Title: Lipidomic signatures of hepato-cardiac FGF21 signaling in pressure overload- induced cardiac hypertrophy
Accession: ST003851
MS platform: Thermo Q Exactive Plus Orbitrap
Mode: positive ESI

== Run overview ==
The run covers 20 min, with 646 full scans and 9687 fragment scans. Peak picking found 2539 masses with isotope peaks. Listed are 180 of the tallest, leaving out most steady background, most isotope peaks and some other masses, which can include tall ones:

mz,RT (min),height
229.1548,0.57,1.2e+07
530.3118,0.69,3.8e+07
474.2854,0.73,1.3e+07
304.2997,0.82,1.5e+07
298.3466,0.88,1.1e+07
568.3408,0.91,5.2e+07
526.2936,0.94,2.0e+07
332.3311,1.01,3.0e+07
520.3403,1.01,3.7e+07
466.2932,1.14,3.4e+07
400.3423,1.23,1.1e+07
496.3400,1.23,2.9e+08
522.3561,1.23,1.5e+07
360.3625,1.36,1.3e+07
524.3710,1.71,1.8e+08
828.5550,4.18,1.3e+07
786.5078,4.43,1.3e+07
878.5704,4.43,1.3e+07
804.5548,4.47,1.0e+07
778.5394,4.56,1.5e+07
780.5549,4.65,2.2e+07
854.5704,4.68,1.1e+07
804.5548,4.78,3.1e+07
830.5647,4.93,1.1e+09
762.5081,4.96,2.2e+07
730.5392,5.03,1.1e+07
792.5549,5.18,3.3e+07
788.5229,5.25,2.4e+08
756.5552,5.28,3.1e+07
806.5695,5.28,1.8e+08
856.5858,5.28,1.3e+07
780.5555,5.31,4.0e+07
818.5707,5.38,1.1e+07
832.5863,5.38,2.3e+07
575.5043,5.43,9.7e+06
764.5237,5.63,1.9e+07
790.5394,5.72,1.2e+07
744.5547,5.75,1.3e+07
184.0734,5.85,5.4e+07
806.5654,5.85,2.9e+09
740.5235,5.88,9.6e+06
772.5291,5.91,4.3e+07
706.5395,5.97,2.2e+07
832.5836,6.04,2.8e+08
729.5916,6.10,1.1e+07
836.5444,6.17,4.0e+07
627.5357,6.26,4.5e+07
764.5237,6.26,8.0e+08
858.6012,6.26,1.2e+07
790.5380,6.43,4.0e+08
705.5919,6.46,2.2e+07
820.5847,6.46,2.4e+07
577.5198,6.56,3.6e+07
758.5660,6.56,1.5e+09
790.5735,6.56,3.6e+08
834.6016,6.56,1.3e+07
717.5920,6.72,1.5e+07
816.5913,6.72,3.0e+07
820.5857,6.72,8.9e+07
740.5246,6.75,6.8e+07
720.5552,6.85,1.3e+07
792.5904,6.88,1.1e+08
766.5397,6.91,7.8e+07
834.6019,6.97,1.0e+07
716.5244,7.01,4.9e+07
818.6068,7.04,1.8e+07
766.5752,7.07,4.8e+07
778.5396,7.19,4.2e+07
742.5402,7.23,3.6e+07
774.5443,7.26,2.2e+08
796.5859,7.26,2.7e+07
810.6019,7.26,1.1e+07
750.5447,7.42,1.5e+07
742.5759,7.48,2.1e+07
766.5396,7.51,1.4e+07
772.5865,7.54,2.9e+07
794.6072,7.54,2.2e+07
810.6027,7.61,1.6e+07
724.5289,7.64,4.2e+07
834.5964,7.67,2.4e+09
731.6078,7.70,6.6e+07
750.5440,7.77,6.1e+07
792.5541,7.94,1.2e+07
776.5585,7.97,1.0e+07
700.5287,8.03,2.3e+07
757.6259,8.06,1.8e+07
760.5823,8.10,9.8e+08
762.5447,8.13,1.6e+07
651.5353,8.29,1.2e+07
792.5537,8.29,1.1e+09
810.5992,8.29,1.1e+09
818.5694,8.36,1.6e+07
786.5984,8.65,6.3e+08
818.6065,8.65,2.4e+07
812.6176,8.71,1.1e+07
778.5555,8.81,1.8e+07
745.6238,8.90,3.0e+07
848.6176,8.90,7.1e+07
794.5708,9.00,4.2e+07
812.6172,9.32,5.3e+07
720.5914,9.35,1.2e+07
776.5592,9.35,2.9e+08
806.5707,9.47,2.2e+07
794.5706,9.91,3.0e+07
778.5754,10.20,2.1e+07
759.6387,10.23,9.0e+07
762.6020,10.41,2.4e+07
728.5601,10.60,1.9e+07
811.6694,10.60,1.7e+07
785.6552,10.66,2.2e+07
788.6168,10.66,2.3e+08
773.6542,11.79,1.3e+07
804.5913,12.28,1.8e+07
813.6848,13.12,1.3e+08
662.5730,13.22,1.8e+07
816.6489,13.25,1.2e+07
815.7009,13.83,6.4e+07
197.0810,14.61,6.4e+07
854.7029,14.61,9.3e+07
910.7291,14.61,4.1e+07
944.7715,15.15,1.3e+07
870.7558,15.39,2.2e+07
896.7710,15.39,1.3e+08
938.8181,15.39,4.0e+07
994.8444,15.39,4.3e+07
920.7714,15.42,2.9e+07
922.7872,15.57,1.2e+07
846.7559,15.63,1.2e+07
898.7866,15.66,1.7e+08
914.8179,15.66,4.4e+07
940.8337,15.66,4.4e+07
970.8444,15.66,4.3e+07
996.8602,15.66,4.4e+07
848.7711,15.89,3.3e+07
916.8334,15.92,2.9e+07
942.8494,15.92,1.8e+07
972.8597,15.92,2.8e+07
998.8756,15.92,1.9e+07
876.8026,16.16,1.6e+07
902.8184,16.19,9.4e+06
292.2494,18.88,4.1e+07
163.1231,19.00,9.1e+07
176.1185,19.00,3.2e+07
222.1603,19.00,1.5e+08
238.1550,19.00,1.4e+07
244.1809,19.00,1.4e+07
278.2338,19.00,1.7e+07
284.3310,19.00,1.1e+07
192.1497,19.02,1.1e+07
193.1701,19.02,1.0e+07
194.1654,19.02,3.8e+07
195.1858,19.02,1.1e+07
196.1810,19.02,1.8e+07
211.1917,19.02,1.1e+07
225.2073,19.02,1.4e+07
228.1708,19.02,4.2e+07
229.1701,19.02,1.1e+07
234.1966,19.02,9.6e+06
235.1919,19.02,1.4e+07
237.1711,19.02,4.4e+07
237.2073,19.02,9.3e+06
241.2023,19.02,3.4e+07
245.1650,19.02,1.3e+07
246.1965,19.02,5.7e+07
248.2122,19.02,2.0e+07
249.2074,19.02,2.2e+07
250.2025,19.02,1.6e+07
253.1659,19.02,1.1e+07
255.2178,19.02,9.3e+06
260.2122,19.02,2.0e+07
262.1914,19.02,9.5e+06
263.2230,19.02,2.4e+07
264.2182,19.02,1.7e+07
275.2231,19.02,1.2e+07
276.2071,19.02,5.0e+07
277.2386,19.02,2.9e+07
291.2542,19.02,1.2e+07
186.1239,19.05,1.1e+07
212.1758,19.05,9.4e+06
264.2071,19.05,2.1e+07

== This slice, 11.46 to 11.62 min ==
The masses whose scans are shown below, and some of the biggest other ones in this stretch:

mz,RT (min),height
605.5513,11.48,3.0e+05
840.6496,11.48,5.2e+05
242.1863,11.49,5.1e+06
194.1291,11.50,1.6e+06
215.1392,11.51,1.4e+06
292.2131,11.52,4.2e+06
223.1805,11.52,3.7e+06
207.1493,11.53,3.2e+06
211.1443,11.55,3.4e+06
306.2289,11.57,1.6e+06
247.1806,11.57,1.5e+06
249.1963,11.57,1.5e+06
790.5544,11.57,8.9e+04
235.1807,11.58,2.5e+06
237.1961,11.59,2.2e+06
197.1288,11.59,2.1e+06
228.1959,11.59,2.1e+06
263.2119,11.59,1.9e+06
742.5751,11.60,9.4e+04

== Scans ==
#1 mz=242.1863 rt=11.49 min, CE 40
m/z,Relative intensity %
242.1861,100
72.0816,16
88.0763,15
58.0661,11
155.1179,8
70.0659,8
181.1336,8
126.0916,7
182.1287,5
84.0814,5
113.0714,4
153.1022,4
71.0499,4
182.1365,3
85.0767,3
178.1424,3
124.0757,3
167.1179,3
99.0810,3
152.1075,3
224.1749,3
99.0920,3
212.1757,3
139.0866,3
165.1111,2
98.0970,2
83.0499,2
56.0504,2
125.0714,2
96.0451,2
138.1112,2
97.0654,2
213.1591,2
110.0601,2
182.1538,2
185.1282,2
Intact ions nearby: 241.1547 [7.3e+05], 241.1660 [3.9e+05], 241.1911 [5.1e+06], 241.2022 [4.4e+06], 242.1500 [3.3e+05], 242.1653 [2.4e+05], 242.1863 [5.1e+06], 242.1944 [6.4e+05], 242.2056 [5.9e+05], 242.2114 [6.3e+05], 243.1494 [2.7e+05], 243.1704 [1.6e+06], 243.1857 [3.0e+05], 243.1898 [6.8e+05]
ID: Best ion formula, uncertain: C12H24N3O2+. This spectrum alone may not be enough to confirm it.
Peaks:
  m/z 242.1861 C12H24N3O2+ precursor
  m/z 181.1336 C10H17N2O+
  m/z 167.1179 C9H15N2O+
  m/z 155.1179 C8H15N2O+
  m/z 153.1022 C8H13N2O+
  m/z 152.1075 C9H14NO+
  m/z 139.0866 C7H11N2O+
  m/z 126.0916 C7H12NO+
  m/z 125.0714 C6H9N2O+
  m/z 124.0757 C7H10NO+
  m/z 113.0714 C5H9N2O+
  m/z 110.0601 C6H8NO+
  m/z 99.0920 C5H11N2+
  m/z 99.0810 C6H11O+
  m/z 98.0970 C6H12N+
  m/z 97.0654 C6H9O+
  m/z 96.0451 C5H6NO+
  m/z 88.0763 C4H10NO+
  m/z 85.0767 C4H9N2+
  m/z 84.0814 C5H10N+
  m/z 83.0499 C5H7O+
  m/z 72.0816 C4H10N+
  m/z 71.0499 C4H7O+
  m/z 70.0659 C4H8N+
  m/z 58.0661 C3H8N+
  m/z 56.0504 C3H6N+

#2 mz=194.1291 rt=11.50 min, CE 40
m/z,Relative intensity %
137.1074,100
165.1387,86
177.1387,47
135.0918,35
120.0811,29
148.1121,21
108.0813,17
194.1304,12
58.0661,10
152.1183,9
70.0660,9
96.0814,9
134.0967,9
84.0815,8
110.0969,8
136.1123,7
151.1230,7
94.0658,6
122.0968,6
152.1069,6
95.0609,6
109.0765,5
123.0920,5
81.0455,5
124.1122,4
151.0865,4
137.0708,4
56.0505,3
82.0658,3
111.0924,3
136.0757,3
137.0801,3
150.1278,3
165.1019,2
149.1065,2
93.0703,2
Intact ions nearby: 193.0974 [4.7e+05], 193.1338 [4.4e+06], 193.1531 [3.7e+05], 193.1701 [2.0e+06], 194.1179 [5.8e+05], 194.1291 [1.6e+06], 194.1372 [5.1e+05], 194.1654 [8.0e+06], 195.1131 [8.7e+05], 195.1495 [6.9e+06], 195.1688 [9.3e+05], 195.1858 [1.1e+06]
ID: Best ion formula, uncertain: C10H16N3O+. The spectrum may be mixed.
Chance of each structure for C10H15N3O [M+H]+:
  Sabcomeline, CON=C(C#N)C1CN2CCC1CC2: 26%
  something else: 74%
Peaks:
  m/z 194.1304 C10H16N3O+ precursor
  m/z 152.1183 C8H14N3+
  m/z 152.1069 C9H14NO+
  m/z 151.1230 C9H15N2+
  m/z 137.1074 C8H13N2+
  m/z 136.1123 C9H14N+
  m/z 124.1122 C8H14N+
  m/z 123.0920 C7H11N2+
  m/z 110.0969 C7H12N+
  m/z 109.0765 C6H9N2+
  m/z 108.0813 C7H10N+
  m/z 96.0814 C6H10N+
  m/z 95.0609 C5H7N2+
  m/z 94.0658 C6H8N+
  m/z 84.0815 C5H10N+
  m/z 81.0455 C4H5N2+
  m/z 70.0660 C4H8N+
  m/z 58.0661 C3H8N+

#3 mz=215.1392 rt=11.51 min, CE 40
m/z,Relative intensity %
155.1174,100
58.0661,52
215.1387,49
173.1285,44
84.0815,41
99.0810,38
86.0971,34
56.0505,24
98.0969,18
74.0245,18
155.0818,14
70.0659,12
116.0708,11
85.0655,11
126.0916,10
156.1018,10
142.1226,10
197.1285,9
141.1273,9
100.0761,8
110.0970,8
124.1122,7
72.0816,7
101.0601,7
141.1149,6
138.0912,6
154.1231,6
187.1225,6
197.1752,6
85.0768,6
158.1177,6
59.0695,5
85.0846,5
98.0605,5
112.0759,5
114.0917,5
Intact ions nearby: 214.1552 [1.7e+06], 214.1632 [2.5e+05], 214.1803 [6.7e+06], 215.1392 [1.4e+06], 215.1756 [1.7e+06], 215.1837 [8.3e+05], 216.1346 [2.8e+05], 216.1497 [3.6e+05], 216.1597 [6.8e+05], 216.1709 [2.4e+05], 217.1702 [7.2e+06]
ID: Likely formula C10H18N2O3 ([M+H]+, ion C10H19N2O3+). The spectrum may be mixed.
Peaks:
  m/z 215.1387 C10H19N2O3+ precursor
  m/z 173.1285 C8H17N2O2+
  m/z 158.1177 C8H16NO2+
  m/z 156.1018 C8H14NO2+
  m/z 155.0818 C7H11N2O2+
  m/z 154.1231 C9H16NO+
  m/z 142.1226 C8H16NO+
  m/z 141.1273 C9H17O+
  m/z 138.0912 C8H12NO+
  m/z 126.0916 C7H12NO+
  m/z 124.1122 C8H14N+
  m/z 116.0708 C5H10NO2+
  m/z 114.0917 C6H12NO+
  m/z 112.0759 C6H10NO+
  m/z 110.0970 C7H12N+
  m/z 101.0601 C5H9O2+
  m/z 100.0761 C5H10NO+
  m/z 99.0810 C6H11O+
  m/z 98.0969 C6H12N+
  m/z 98.0605 C5H8NO+
  m/z 86.0971 C5H12N+
  m/z 85.0768 C4H9N2+
  m/z 85.0655 C5H9O+
  m/z 84.0815 C5H10N+
  m/z 74.0245 C2H4NO2+
  m/z 72.0816 C4H10N+
  m/z 70.0659 C4H8N+
  m/z 58.0661 C3H8N+
  m/z 56.0505 C3H6N+

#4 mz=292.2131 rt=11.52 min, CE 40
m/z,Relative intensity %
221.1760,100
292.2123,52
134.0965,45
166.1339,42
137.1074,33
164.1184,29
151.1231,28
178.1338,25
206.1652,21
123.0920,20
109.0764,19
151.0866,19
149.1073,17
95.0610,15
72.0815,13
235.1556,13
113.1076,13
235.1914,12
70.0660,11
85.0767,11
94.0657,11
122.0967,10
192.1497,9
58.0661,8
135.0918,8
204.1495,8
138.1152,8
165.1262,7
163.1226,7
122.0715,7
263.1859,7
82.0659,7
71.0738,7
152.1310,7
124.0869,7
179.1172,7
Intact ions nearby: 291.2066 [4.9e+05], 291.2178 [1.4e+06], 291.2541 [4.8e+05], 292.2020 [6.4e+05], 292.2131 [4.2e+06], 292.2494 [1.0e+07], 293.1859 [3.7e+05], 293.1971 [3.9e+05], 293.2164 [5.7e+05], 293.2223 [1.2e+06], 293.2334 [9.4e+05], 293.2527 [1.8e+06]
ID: Low-mass fragments fit 123.0920 C7H11N2+, 122.0715 C6H8N3+, 113.1076 C6H13N2+, 109.0764 C6H9N2+, 95.0610 C5H7N2+, 85.0767 C4H9N2+, 82.0659 C5H8N+, 72.0815 C4H10N+, 70.0660 C4H8N+, 58.0661 C3H8N+. The spectrum may be mixed.

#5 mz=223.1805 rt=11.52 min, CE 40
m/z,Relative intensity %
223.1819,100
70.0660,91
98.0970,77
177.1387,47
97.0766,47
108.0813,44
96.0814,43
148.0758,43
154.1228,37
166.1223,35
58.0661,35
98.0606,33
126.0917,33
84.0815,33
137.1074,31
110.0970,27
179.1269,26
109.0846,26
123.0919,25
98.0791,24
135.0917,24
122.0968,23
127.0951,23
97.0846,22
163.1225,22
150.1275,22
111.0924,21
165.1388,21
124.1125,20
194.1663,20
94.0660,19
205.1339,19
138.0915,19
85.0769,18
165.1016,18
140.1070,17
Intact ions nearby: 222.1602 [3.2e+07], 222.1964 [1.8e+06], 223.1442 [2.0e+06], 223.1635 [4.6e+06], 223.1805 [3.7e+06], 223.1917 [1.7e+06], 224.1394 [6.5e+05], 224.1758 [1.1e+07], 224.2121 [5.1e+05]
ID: Best ion formula, uncertain: C13H23N2O+. Another ion of the same compound would help confirm this. The spectrum may be mixed.
Peaks:
  m/z 223.1819 C13H23N2O+ precursor
  m/z 177.1387 C11H17N2+
  m/z 165.1388 C10H17N2+
  m/z 154.1228 C9H16NO+
  m/z 140.1070 C8H14NO+
  m/z 138.0915 C8H12NO+
  m/z 137.1074 C8H13N2+
  m/z 126.0917 C7H12NO+
  m/z 124.1125 C8H14N+
  m/z 123.0919 C7H11N2+
  m/z 111.0924 C6H11N2+
  m/z 110.0970 C7H12N+
  m/z 108.0813 C7H10N+
  m/z 98.0970 C6H12N+
  m/z 98.0606 C5H8NO+
  m/z 97.0766 C5H9N2+
  m/z 96.0814 C6H10N+
  m/z 94.0660 C6H8N+
  m/z 85.0769 C4H9N2+
  m/z 84.0815 C5H10N+
  m/z 70.0660 C4H8N+
  m/z 58.0661 C3H8N+

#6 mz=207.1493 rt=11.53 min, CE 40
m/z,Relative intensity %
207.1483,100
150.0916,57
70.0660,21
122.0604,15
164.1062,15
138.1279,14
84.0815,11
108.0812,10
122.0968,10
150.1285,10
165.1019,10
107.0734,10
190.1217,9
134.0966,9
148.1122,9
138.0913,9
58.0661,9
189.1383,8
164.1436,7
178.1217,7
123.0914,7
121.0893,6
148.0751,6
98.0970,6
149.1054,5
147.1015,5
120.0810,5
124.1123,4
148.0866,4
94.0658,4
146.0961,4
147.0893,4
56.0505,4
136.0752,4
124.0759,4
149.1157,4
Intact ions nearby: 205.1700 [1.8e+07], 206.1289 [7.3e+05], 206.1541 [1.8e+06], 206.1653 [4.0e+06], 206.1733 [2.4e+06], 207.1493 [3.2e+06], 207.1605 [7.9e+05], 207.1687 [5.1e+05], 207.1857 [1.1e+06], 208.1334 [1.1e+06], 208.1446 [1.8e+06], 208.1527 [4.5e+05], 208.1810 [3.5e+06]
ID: Low-mass fragments fit 164.1436 C11H18N+, 150.1285 C10H16N+, 138.1279 C9H16N+, 124.1123 C8H14N+, 108.0812 C7H10N+, 98.0970 C6H12N+, 94.0658 C6H8N+, 84.0815 C5H10N+, 70.0660 C4H8N+, 58.0661 C3H8N+, 56.0505 C3H6N+. Possible markers: 84.0815 (lysine or pipecolate immonium), 70.0660 (proline immonium). The spectrum may be mixed.

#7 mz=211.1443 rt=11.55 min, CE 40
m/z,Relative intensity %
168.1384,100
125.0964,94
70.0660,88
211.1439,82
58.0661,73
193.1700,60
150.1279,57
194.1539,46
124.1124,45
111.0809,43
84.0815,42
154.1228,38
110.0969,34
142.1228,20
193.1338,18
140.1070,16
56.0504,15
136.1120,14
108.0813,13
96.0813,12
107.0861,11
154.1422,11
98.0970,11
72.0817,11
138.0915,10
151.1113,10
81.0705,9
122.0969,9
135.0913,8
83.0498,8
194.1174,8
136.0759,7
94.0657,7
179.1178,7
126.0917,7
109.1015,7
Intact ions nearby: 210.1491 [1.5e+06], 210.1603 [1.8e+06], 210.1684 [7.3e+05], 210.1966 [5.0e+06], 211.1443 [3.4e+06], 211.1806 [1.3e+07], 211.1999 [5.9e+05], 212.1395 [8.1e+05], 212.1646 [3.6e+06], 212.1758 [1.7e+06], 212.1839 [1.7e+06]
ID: Likely formula C11H18N2O2 ([M+H]+, ion C11H19N2O2+). The spectrum may be mixed.
Peaks:
  m/z 211.1439 C11H19N2O2+ precursor
  m/z 193.1338 C11H17N2O+
  m/z 168.1384 C10H18NO+
  m/z 154.1228 C9H16NO+
  m/z 150.1279 C10H16N+
  m/z 142.1228 C8H16NO+
  m/z 140.1070 C8H14NO+
  m/z 138.0915 C8H12NO+
  m/z 136.1120 C9H14N+
  m/z 136.0759 C8H10NO+
  m/z 126.0917 C7H12NO+
  m/z 125.0964 C8H13O+
  m/z 124.1124 C8H14N+
  m/z 111.0809 C7H11O+
  m/z 110.0969 C7H12N+
  m/z 109.1015 C8H13+
  m/z 108.0813 C7H10N+
  m/z 107.0861 C8H11+
  m/z 98.0970 C6H12N+
  m/z 96.0813 C6H10N+
  m/z 94.0657 C6H8N+
  m/z 84.0815 C5H10N+
  m/z 83.0498 C5H7O+
  m/z 81.0705 C6H9+
  m/z 72.0817 C4H10N+
  m/z 70.0660 C4H8N+
  m/z 58.0661 C3H8N+
  m/z 56.0504 C3H6N+

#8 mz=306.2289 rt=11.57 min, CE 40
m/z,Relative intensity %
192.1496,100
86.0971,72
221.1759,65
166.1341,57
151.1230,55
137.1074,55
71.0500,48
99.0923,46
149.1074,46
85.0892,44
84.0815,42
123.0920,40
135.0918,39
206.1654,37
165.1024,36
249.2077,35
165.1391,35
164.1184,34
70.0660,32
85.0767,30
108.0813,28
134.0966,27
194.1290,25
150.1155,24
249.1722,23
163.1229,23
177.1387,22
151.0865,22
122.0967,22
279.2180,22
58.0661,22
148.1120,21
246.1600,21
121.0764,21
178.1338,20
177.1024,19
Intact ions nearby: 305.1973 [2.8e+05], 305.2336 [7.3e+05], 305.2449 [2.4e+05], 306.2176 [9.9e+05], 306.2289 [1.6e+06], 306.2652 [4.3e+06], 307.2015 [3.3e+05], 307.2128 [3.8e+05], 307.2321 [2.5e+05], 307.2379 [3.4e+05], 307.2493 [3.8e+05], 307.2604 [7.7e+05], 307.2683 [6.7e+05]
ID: Low-mass fragments fit 166.1341 C9H16N3+, 165.1391 C10H17N2+, 137.1074 C8H13N2+, 123.0920 C7H11N2+, 121.0764 C7H9N2+, 99.0923 C5H11N2+, 86.0971 C5H12N+, 85.0767 C4H9N2+, 84.0815 C5H10N+, 71.0500 C4H7O+, 70.0660 C4H8N+, 58.0661 C3H8N+. Possible markers: 86.0971 (leucine or isoleucine immonium), 84.0815 (lysine or pipecolate immonium), 70.0660 (proline immonium). The spectrum may be mixed.

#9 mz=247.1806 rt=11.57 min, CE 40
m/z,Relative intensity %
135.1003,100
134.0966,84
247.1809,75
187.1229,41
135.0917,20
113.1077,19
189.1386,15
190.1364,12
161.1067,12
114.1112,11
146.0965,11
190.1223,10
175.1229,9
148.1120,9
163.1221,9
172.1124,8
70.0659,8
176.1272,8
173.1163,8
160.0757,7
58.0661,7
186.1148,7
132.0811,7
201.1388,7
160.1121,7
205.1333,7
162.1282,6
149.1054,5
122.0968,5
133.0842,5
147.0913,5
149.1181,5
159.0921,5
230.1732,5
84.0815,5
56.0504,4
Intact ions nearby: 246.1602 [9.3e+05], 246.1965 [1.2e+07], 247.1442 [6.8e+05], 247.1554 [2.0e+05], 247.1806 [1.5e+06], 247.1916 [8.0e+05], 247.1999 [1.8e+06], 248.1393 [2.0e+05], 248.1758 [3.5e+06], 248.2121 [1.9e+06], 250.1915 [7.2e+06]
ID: Best ion formula, uncertain: C15H23N2O+. Another ion of the same compound would help confirm this. The spectrum may be mixed.

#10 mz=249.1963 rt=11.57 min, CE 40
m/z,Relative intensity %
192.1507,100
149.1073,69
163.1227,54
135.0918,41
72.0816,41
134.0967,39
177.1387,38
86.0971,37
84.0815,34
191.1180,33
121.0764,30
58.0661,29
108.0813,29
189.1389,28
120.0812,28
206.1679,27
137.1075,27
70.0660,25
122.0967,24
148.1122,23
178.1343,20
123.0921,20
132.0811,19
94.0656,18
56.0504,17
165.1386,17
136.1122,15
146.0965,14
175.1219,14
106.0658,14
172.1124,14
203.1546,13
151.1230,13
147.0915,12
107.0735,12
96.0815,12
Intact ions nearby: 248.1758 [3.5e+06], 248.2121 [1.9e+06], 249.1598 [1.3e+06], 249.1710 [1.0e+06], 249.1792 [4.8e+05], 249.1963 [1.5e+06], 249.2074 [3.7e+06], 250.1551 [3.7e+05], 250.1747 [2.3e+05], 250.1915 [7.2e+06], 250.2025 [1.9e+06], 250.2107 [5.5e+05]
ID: Low-mass fragments fit 137.1075 C8H13N2+, 136.1122 C9H14N+, 132.0811 C9H10N+, 123.0921 C7H11N2+, 121.0764 C7H9N2+, 108.0813 C7H10N+, 106.0658 C7H8N+, 96.0815 C6H10N+, 94.0656 C6H8N+, 86.0971 C5H12N+, 84.0815 C5H10N+, 72.0816 C4H10N+, 70.0660 C4H8N+, 58.0661 C3H8N+, 56.0504 C3H6N+. Possible markers: 86.0971 (leucine or isoleucine immonium), 84.0815 (lysine or pipecolate immonium), 70.0660 (proline immonium). The spectrum may be mixed.

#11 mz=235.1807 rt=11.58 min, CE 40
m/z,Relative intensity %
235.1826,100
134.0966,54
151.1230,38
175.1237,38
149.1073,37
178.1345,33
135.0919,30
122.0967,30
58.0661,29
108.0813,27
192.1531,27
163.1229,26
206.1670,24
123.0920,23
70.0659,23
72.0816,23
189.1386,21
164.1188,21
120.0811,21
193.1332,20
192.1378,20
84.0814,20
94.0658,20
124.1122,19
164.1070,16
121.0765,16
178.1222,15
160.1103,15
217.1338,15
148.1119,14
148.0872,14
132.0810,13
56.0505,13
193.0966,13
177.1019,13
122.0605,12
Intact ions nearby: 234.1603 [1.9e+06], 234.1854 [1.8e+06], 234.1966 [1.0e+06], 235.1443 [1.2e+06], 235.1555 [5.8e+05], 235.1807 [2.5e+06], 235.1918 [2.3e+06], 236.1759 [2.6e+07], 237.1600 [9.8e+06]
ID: Precursor loses C2H6O to 189.1386. Low-mass fragments fit 164.1188 C9H14N3+, 132.0810 C9H10N+, 124.1122 C8H14N+, 123.0920 C7H11N2+, 122.0605 C7H8NO+, 121.0765 C7H9N2+, 108.0813 C7H10N+, 94.0658 C6H8N+, 84.0814 C5H10N+, 72.0816 C4H10N+, 70.0659 C4H8N+, 58.0661 C3H8N+, 56.0505 C3H6N+. Possible markers: 84.0814 (lysine or pipecolate immonium), 70.0659 (proline immonium). The spectrum may be mixed.

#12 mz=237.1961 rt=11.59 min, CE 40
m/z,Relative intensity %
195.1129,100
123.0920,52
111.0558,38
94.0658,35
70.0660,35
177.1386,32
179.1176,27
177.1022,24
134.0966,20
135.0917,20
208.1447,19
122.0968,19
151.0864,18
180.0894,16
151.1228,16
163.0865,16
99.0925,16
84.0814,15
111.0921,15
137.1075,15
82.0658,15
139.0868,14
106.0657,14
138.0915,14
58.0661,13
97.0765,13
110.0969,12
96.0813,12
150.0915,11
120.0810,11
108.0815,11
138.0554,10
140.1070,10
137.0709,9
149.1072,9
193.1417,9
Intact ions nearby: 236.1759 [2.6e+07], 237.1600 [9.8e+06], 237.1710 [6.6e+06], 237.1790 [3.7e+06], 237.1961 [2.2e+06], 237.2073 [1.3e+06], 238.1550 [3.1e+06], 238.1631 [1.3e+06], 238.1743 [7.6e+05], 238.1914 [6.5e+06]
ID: Best ion formula, uncertain: C14H25N2O+. Another ion of the same compound would help confirm this. The spectrum may be mixed.
Peaks:
  m/z 177.1386 C11H17N2+
  m/z 151.1228 C9H15N2+
  m/z 150.0915 C9H12NO+
  m/z 149.1072 C9H13N2+
  m/z 140.1070 C8H14NO+
  m/z 139.0868 C7H11N2O+
  m/z 138.0915 C8H12NO+
  m/z 137.1075 C8H13N2+
  m/z 137.0709 C7H9N2O+
  m/z 123.0920 C7H11N2+
  m/z 111.0921 C6H11N2+
  m/z 111.0558 C5H7N2O+
  m/z 110.0969 C7H12N+
  m/z 108.0815 C7H10N+
  m/z 106.0657 C7H8N+
  m/z 99.0925 C5H11N2+
  m/z 97.0765 C5H9N2+
  m/z 96.0813 C6H10N+
  m/z 94.0658 C6H8N+
  m/z 84.0814 C5H10N+
  m/z 82.0658 C5H8N+
  m/z 70.0660 C4H8N+
  m/z 58.0661 C3H8N+

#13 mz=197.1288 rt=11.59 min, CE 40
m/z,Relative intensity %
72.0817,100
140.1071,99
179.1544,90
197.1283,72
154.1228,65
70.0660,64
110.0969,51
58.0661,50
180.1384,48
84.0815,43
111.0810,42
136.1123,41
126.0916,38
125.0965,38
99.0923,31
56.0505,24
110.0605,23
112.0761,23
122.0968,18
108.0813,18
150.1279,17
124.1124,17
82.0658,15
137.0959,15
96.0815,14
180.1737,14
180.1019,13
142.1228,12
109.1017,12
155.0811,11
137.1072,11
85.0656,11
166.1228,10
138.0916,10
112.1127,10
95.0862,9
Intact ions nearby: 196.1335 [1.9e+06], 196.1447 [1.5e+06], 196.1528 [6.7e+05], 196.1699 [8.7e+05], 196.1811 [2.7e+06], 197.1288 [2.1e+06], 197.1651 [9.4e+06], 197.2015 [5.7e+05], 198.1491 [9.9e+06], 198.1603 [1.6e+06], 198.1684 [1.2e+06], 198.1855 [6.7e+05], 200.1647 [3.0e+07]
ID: Best ion formula, uncertain: C10H17N2O2+. The spectrum may be mixed.
Peaks:
  m/z 197.1283 C10H17N2O2+ precursor
  m/z 154.1228 C9H16NO+
  m/z 142.1228 C8H16NO+
  m/z 140.1071 C8H14NO+
  m/z 138.0916 C8H12NO+
  m/z 137.1072 C8H13N2+
  m/z 137.0959 C9H13O+
  m/z 136.1123 C9H14N+
  m/z 126.0916 C7H12NO+
  m/z 125.0965 C8H13O+
  m/z 124.1124 C8H14N+
  m/z 112.1127 C7H14N+
  m/z 112.0761 C6H10NO+
  m/z 111.0810 C7H11O+
  m/z 110.0969 C7H12N+
  m/z 110.0605 C6H8NO+
  m/z 109.1017 C8H13+
  m/z 108.0813 C7H10N+
  m/z 99.0923 C5H11N2+
  m/z 96.0815 C6H10N+
  m/z 95.0862 C7H11+
  m/z 85.0656 C5H9O+
  m/z 84.0815 C5H10N+
  m/z 82.0658 C5H8N+
  m/z 72.0817 C4H10N+
  m/z 70.0660 C4H8N+
  m/z 58.0661 C3H8N+
  m/z 56.0505 C3H6N+

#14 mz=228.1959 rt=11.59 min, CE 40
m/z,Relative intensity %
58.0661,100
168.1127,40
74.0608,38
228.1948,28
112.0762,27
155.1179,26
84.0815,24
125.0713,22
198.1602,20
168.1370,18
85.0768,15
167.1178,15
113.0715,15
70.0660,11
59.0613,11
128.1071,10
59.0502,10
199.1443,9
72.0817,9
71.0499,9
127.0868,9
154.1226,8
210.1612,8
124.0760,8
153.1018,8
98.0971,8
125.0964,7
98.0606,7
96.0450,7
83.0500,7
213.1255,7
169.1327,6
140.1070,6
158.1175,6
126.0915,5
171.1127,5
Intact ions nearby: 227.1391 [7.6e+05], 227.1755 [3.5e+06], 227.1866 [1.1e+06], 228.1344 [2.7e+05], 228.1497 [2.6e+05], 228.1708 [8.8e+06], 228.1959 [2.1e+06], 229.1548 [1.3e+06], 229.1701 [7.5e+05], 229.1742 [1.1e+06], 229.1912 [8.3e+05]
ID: Best ion formula, uncertain: C13H26NO2+. The spectrum may be mixed.
Peaks:
  m/z 228.1948 C13H26NO2+ precursor
  m/z 158.1175 C8H16NO2+
  m/z 154.1226 C9H16NO+
  m/z 140.1070 C8H14NO+
  m/z 128.1071 C7H14NO+
  m/z 126.0915 C7H12NO+
  m/z 125.0964 C8H13O+
  m/z 124.0760 C7H10NO+
  m/z 112.0762 C6H10NO+
  m/z 98.0971 C6H12N+
  m/z 98.0606 C5H8NO+
  m/z 96.0450 C5H6NO+
  m/z 84.0815 C5H10N+
  m/z 83.0500 C5H7O+
  m/z 74.0608 C3H8NO+
  m/z 72.0817 C4H10N+
  m/z 71.0499 C4H7O+
  m/z 70.0660 C4H8N+
  m/z 59.0502 C3H7O+
  m/z 58.0661 C3H8N+

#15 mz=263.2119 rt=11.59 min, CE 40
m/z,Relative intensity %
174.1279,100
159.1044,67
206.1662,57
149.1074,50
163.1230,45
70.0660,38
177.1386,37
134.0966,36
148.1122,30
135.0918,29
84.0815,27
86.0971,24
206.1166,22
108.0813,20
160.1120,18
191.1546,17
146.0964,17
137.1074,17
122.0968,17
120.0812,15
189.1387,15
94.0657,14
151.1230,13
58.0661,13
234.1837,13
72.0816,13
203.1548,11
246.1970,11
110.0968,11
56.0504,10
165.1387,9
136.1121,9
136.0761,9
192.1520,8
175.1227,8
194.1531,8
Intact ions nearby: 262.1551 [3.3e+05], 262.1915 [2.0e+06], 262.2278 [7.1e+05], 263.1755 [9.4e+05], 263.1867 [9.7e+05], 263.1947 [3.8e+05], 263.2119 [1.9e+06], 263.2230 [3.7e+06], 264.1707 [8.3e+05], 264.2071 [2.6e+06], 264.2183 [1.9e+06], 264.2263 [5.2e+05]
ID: Low-mass fragments fit 137.1074 C8H13N2+, 136.1121 C9H14N+, 136.0761 C8H10NO+, 110.0968 C7H12N+, 108.0813 C7H10N+, 94.0657 C6H8N+, 86.0971 C5H12N+, 84.0815 C5H10N+, 72.0816 C4H10N+, 70.0660 C4H8N+, 58.0661 C3H8N+, 56.0504 C3H6N+. Possible markers: 86.0971 (leucine or isoleucine immonium), 84.0815 (lysine or pipecolate immonium), 70.0660 (proline immonium). The spectrum may be mixed.

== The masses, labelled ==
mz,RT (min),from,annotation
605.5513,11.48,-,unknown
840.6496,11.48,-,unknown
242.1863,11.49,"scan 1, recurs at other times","tentatively C12H24N3O2+ (perhaps background, or a peak's tail)"
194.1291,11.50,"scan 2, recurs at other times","tentatively C10H16N3O+ (the spectrum may be mixed) (perhaps background, or a peak's tail)"
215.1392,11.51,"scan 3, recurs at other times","probably C10H18N2O3 [M+H]+ (the spectrum may be mixed) (perhaps background, or a peak's tail)"
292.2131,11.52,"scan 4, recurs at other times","unknown (perhaps background, or a peak's tail)"
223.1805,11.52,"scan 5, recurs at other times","tentatively C13H23N2O+ (the spectrum may be mixed) (perhaps background, or a peak's tail)"
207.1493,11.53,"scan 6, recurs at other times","unknown (perhaps background, or a peak's tail)"
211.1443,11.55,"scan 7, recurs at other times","probably C11H18N2O2 [M+H]+ (the spectrum may be mixed) (perhaps background, or a peak's tail)"
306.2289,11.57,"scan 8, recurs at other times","unknown (perhaps background, or a peak's tail)"
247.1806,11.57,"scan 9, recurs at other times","tentatively C15H23N2O+ (the spectrum may be mixed) (perhaps background, or a peak's tail)"
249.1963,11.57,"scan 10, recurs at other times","unknown (perhaps background, or a peak's tail)"
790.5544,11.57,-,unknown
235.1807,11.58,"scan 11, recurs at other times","unknown (perhaps background, or a peak's tail)"
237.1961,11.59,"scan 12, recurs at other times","tentatively C14H25N2O+ (the spectrum may be mixed) (perhaps background, or a peak's tail)"
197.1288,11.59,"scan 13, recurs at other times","tentatively C10H17N2O2+ (the spectrum may be mixed) (perhaps background, or a peak's tail)"
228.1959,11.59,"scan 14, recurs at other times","tentatively C13H26NO2+ (the spectrum may be mixed) (perhaps background, or a peak's tail)"
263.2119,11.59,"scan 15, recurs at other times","unknown (perhaps background, or a peak's tail)"
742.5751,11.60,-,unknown